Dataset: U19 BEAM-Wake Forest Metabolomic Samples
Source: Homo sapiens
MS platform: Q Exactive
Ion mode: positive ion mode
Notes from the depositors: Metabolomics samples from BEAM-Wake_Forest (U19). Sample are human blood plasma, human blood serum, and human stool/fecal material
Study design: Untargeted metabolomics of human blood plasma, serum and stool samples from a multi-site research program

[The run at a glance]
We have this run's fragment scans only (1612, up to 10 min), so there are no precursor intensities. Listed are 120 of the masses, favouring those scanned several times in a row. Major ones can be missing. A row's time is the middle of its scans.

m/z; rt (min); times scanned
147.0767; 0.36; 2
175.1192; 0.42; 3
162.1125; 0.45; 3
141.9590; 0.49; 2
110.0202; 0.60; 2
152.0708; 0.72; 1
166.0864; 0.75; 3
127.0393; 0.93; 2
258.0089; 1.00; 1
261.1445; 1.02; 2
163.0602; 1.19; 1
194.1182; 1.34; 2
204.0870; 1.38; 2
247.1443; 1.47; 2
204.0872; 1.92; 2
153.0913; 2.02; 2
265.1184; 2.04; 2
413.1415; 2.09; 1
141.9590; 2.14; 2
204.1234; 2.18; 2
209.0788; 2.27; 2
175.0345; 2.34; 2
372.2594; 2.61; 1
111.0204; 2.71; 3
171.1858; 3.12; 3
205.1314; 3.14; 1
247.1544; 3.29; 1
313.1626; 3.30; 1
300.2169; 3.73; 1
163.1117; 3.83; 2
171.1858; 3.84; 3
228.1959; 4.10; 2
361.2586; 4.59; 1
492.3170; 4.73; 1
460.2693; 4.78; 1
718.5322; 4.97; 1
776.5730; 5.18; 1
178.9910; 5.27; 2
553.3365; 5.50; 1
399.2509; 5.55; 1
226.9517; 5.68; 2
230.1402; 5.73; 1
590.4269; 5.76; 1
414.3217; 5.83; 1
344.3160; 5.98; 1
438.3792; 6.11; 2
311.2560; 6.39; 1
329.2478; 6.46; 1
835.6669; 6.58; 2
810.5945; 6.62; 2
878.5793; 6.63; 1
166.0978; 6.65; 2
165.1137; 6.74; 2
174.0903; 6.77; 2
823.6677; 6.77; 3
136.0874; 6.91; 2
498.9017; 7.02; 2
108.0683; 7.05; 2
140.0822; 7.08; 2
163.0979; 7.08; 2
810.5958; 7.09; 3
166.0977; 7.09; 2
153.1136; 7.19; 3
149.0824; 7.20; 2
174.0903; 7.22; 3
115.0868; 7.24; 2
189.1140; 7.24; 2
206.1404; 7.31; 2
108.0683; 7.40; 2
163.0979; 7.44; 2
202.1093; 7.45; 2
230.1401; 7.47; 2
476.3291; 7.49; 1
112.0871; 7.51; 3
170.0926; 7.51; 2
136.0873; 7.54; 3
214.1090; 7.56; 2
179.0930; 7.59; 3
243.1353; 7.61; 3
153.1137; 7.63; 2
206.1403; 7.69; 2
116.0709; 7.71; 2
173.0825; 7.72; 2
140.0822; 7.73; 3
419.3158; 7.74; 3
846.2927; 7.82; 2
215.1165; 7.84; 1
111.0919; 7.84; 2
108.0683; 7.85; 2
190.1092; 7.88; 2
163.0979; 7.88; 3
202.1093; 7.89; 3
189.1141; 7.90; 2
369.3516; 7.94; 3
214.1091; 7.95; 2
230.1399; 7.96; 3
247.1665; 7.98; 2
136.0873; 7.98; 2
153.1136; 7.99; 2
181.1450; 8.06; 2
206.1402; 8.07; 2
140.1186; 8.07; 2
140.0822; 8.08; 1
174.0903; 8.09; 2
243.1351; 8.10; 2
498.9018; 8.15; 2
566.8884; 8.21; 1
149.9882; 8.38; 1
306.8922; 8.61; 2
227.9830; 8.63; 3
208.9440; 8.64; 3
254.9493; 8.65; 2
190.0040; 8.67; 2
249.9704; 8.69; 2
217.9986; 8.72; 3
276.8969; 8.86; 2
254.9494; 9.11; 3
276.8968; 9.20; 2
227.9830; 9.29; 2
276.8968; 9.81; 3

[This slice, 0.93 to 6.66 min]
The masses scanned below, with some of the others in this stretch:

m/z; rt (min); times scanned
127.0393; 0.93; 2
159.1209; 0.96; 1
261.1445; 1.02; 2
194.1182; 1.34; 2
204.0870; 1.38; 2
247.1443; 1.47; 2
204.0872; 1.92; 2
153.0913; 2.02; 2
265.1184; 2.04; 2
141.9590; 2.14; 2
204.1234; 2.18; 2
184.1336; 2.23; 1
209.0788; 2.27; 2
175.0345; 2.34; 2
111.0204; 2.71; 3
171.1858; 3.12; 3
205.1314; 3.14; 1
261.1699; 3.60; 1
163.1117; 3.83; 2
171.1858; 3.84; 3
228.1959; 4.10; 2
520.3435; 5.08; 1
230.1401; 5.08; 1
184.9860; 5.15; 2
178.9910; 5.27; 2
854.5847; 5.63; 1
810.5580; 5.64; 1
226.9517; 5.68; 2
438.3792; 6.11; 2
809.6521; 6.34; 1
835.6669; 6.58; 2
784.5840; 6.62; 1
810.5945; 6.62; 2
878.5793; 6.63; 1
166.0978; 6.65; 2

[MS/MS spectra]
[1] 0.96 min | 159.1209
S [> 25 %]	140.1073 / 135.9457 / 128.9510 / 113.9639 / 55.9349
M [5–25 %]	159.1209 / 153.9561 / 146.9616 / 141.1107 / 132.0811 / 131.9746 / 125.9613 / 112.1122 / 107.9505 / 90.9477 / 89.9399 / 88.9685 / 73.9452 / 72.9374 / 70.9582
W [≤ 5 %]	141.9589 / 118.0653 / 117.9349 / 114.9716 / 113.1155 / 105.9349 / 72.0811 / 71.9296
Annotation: The ion is C8H16NO2+. The selected precursor is its M+1 isotope peak.

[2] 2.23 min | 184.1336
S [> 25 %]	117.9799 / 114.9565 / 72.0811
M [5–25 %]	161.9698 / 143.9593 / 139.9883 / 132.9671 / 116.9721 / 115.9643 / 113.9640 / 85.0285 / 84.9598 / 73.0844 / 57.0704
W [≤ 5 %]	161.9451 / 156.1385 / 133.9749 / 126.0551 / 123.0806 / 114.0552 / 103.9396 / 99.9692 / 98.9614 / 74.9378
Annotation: Best ion formula, uncertain: C10H18NO2+. Much of the strong signal is not assigned to this ion.

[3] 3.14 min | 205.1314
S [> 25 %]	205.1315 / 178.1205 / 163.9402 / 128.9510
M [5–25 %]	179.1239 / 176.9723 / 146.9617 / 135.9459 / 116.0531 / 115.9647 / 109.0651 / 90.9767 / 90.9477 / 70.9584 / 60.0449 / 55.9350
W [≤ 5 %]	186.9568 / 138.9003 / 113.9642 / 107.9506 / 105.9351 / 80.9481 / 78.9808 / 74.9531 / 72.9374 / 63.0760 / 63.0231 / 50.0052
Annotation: The ion is C10H18N2NaO+. This ion alone may not settle the call.

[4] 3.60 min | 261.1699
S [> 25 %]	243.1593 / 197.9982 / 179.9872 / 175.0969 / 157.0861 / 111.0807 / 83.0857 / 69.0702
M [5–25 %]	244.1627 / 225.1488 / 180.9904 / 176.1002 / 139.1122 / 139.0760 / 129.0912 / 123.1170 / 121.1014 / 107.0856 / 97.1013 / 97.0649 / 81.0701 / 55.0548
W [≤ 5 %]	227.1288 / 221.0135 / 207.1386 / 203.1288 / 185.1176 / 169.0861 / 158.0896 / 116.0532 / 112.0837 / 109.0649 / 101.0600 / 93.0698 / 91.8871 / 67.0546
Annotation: Ion C13H25O5+, likely [M+H]+ of C13H24O5; structure open. (p = 0.91).
Peak assignments:
- m/z 243.1593 C13H23O4+
- m/z 225.1488 C13H21O3+
- m/z 203.1288 C10H19O4+
- m/z 175.0969 C8H15O4+
- m/z 157.0861 C8H13O3+
- m/z 139.1122 C9H15O+
- m/z 139.0760 C8H11O2+
- m/z 129.0912 C7H13O2+
- m/z 123.1170 C9H15+
- m/z 121.1014 C9H13+
- m/z 111.0807 C7H11O+
- m/z 107.0856 C8H11+
- m/z 101.0600 C5H9O2+
- m/z 97.1013 C7H13+
- m/z 97.0649 C6H9O+
- m/z 93.0698 C7H9+
- m/z 83.0857 C6H11+
- m/z 81.0701 C6H9+
- m/z 69.0702 C5H9+
- m/z 55.0548 C4H7+
Ranked candidates for C13H24O5 [M+H]+:
- 10-(3-hydroxypropoxy)-10-oxodecanoic acid, O=C(O)CCCCCCCCC(=O)OCCCO (in silico): 0.17
- not listed: 0.83

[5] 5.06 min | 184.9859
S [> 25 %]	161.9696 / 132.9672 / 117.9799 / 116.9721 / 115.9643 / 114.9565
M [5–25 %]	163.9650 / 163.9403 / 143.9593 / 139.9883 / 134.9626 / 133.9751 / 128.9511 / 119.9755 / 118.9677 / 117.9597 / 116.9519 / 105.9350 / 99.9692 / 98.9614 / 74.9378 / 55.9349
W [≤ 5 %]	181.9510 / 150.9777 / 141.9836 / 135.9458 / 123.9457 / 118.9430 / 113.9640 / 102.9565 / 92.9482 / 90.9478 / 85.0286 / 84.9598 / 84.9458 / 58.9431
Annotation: Likely inorganic or metal-containing ion. (p = 0.80)

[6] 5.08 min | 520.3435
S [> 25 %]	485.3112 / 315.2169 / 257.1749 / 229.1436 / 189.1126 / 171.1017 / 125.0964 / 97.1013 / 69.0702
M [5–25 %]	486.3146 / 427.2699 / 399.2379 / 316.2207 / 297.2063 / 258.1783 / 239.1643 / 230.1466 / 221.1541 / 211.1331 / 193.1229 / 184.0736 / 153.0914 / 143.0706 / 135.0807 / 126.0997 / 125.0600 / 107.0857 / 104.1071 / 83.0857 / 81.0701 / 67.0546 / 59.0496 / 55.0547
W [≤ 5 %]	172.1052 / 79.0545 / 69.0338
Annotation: Best ion formula, uncertain: C33H46NO4+. The call may need more than this one scan. (p = 0.65).
Peak assignments:
- m/z 297.2063 C17H29O4+
- m/z 257.1749 C14H25O4+
- m/z 239.1643 C14H23O3+
- m/z 229.1436 C12H21O4+
- m/z 221.1541 C14H21O2+
- m/z 211.1331 C12H19O3+
- m/z 193.1229 C12H17O2+
- m/z 189.1126 C9H17O4+
- m/z 171.1017 C9H15O3+
- m/z 153.0914 C9H13O2+
- m/z 143.0706 C7H11O3+
- m/z 135.0807 C9H11O+
- m/z 125.0964 C8H13O+
- m/z 125.0600 C7H9O2+
- m/z 107.0857 C8H11+
- m/z 97.1013 C7H13+
- m/z 83.0857 C6H11+
- m/z 81.0701 C6H9+
- m/z 79.0545 C6H7+
- m/z 69.0702 C5H9+
- m/z 69.0338 C4H5O+
- m/z 67.0546 C5H7+
- m/z 59.0496 C3H7O+
- m/z 55.0547 C4H7+

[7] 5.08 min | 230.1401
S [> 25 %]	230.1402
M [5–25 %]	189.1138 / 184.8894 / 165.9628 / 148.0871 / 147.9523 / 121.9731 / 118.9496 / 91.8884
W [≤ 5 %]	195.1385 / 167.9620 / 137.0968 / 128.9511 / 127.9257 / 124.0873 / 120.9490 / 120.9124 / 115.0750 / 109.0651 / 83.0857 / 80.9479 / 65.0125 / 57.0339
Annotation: Best ion formula, uncertain: C12H16N5+. A better scan would help confirm this.

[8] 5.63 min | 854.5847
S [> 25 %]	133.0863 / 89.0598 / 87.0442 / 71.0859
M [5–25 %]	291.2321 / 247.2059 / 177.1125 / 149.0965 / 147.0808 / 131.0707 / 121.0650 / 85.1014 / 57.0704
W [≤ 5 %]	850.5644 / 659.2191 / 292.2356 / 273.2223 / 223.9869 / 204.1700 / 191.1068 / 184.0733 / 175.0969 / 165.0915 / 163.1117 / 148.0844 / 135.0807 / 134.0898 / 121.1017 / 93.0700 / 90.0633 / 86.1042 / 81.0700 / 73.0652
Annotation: Tentatively CCCCCCCCCc1ccc(OCCOCCOCCOCCOCCOCCOCCOCCOCCOCCOCCOCCOCCOCCO)cc1 or a related isomer (C43H80O15, [M+NH4]+). (p = 0.52). Likely class: Phenol ethers.
Peak assignments:
- m/z 291.2321 C19H31O2+
- m/z 247.2059 C17H27O+
- m/z 177.1125 C8H17O4+
- m/z 165.0915 C10H13O2+
- m/z 149.0965 C10H13O+
- m/z 147.0808 C10H11O+
- m/z 133.0863 C6H13O3+
- m/z 131.0707 C6H11O3+
- m/z 121.0650 C8H9O+
- m/z 89.0598 C4H9O2+
- m/z 87.0442 C4H7O2+
- m/z 85.1014 C6H13+
- m/z 71.0859 C5H11+
- m/z 57.0704 C4H9+
Ranked candidates for C43H80O15 [M+NH4]+:
- CCCCCCCCCc1ccc(OCCOCCOCCOCCOCCOCCOCCOCCOCCOCCOCCOCCOCCOCCO)cc1: 0.33
- CCC(C)CCC(CC)c1ccc(OCCOCCOCCOCCOCCOCCOCCOCCOCCOCCOCCOCCOCCOCCO)cc1: 0.06
- CCCCCCC(C)(C)c1ccc(OCCOCCOCCOCCOCCOCCOCCOCCOCCOCCOCCOCCOCCOCCO)cc1: 0.04
- not listed: 0.57

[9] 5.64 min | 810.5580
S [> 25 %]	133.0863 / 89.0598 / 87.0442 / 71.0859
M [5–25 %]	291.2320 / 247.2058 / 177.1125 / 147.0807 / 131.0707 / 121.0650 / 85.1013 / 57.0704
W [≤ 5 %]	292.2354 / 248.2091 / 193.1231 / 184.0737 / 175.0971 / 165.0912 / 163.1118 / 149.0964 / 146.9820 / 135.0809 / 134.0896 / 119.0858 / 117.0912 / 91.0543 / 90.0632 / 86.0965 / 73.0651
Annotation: Tentatively CCCCCCCCCc1ccc(OCCOCCOCCOCCOCCOCCOCCOCCOCCOCCOCCOCCOCCO)cc1 or a related isomer (C41H76O14, [M+NH4]+). (p = 0.52).
Peak assignments:
- m/z 291.2320 C19H31O2+
- m/z 247.2058 C17H27O+
- m/z 177.1125 C8H17O4+
- m/z 165.0912 C10H13O2+
- m/z 149.0964 C10H13O+
- m/z 147.0807 C10H11O+
- m/z 133.0863 C6H13O3+
- m/z 131.0707 C6H11O3+
- m/z 121.0650 C8H9O+
- m/z 89.0598 C4H9O2+
- m/z 87.0442 C4H7O2+
- m/z 85.1013 C6H13+
- m/z 71.0859 C5H11+
- m/z 57.0704 C4H9+
Ranked candidates for C41H76O14 [M+NH4]+:
- CCCCCCCCCc1ccc(OCCOCCOCCOCCOCCOCCOCCOCCOCCOCCOCCOCCOCCO)cc1: 0.23
- CCCCCCC(C)(C)c1ccc(OCCOCCOCCOCCOCCOCCOCCOCCOCCOCCOCCOCCOCCO)cc1: 0.05
- CCC(C)CCC(CC)c1ccc(OCCOCCOCCOCCOCCOCCOCCOCCOCCOCCOCCOCCOCCO)cc1: 0.05
- CCCCCC(C)(CC)c1ccc(OCCOCCOCCOCCOCCOCCOCCOCCOCCOCCOCCOCCOCCO)cc1: 0.03
- not listed: 0.64

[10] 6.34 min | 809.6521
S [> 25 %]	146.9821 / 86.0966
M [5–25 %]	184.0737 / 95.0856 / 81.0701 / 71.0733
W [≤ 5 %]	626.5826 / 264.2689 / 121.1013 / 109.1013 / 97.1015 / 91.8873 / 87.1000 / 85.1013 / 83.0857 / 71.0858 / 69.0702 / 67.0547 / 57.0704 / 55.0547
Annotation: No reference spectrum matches. No confident formula. Small ions: 95.0856 C7H11+, 86.0966 C5H12N+, 81.0701 C6H9+.

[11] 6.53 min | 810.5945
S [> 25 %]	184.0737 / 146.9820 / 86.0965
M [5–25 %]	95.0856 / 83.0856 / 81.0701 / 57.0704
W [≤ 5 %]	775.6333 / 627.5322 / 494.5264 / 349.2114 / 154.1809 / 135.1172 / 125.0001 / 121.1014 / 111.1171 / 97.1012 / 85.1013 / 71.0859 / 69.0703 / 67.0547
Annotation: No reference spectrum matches. No confident formula. Small ions: 95.0856 C7H11+, 86.0965 C5H12N+, 83.0856 C6H11+, 81.0701 C6H9+, 57.0704 C4H9+.

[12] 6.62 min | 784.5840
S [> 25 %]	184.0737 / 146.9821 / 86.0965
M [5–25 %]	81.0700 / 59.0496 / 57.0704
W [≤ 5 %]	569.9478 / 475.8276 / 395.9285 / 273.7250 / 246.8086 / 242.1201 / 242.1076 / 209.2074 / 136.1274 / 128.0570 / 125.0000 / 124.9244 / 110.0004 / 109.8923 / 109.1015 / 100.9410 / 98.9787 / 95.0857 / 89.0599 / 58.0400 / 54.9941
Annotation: Likely the lipid PC O-36:4;O (C44H82NO8P, [M+H]+). This ion alone may not settle the call. (p = 0.71).
Peak assignments:
- m/z 184.0737 C5H15NO4P+
- m/z 95.0857 C7H11+
- m/z 86.0965 C5H12N+
- m/z 81.0700 C6H9+
- m/z 59.0496 C3H7O+
- m/z 57.0704 C4H9+

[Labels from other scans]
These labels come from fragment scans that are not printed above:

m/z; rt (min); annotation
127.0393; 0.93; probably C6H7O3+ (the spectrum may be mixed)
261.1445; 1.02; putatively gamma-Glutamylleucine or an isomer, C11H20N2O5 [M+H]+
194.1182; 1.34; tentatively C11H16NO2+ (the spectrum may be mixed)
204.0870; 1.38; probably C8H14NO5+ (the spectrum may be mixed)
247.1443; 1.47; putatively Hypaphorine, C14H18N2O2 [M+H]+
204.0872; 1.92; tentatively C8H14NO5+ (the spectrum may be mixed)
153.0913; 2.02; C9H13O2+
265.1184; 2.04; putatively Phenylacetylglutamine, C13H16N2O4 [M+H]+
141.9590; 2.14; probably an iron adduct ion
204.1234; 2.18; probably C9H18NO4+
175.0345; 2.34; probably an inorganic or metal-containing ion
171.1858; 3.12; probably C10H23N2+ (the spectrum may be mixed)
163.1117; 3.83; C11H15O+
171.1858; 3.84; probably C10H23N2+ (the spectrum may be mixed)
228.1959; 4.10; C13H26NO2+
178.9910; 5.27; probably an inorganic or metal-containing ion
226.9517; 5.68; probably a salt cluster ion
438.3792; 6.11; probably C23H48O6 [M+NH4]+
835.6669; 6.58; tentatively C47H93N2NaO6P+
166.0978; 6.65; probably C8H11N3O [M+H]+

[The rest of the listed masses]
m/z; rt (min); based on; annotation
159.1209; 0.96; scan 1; perhaps an isotope peak of C8H16NO2+
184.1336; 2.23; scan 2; tentatively C10H18NO2+ (the spectrum may be mixed)
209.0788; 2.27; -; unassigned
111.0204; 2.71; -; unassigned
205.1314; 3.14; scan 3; probably C10H18N2NaO+
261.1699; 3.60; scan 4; probably C13H24O5 [M+H]+
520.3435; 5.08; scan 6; tentatively C33H46NO4+
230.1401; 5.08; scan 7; tentatively C12H16N5+
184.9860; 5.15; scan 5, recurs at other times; probably an inorganic or metal-containing ion (perhaps background, or a peak's tail)
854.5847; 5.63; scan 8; tentatively CCCCCCCCCc1ccc(OCCOCCOCCOCCOCCOCCOCCOCCOCCOCCOCCOCCOCCOCCO)cc1 or an isomer, C43H80O15 [M+NH4]+, usually a lab contaminant
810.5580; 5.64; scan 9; tentatively CCCCCCCCCc1ccc(OCCOCCOCCOCCOCCOCCOCCOCCOCCOCCOCCOCCOCCO)cc1 or an isomer, C41H76O14 [M+NH4]+, usually a lab contaminant
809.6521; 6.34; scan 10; unassigned
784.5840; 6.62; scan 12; likely PC O-36:4;O, C44H82NO8P [M+H]+
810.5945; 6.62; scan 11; unassigned
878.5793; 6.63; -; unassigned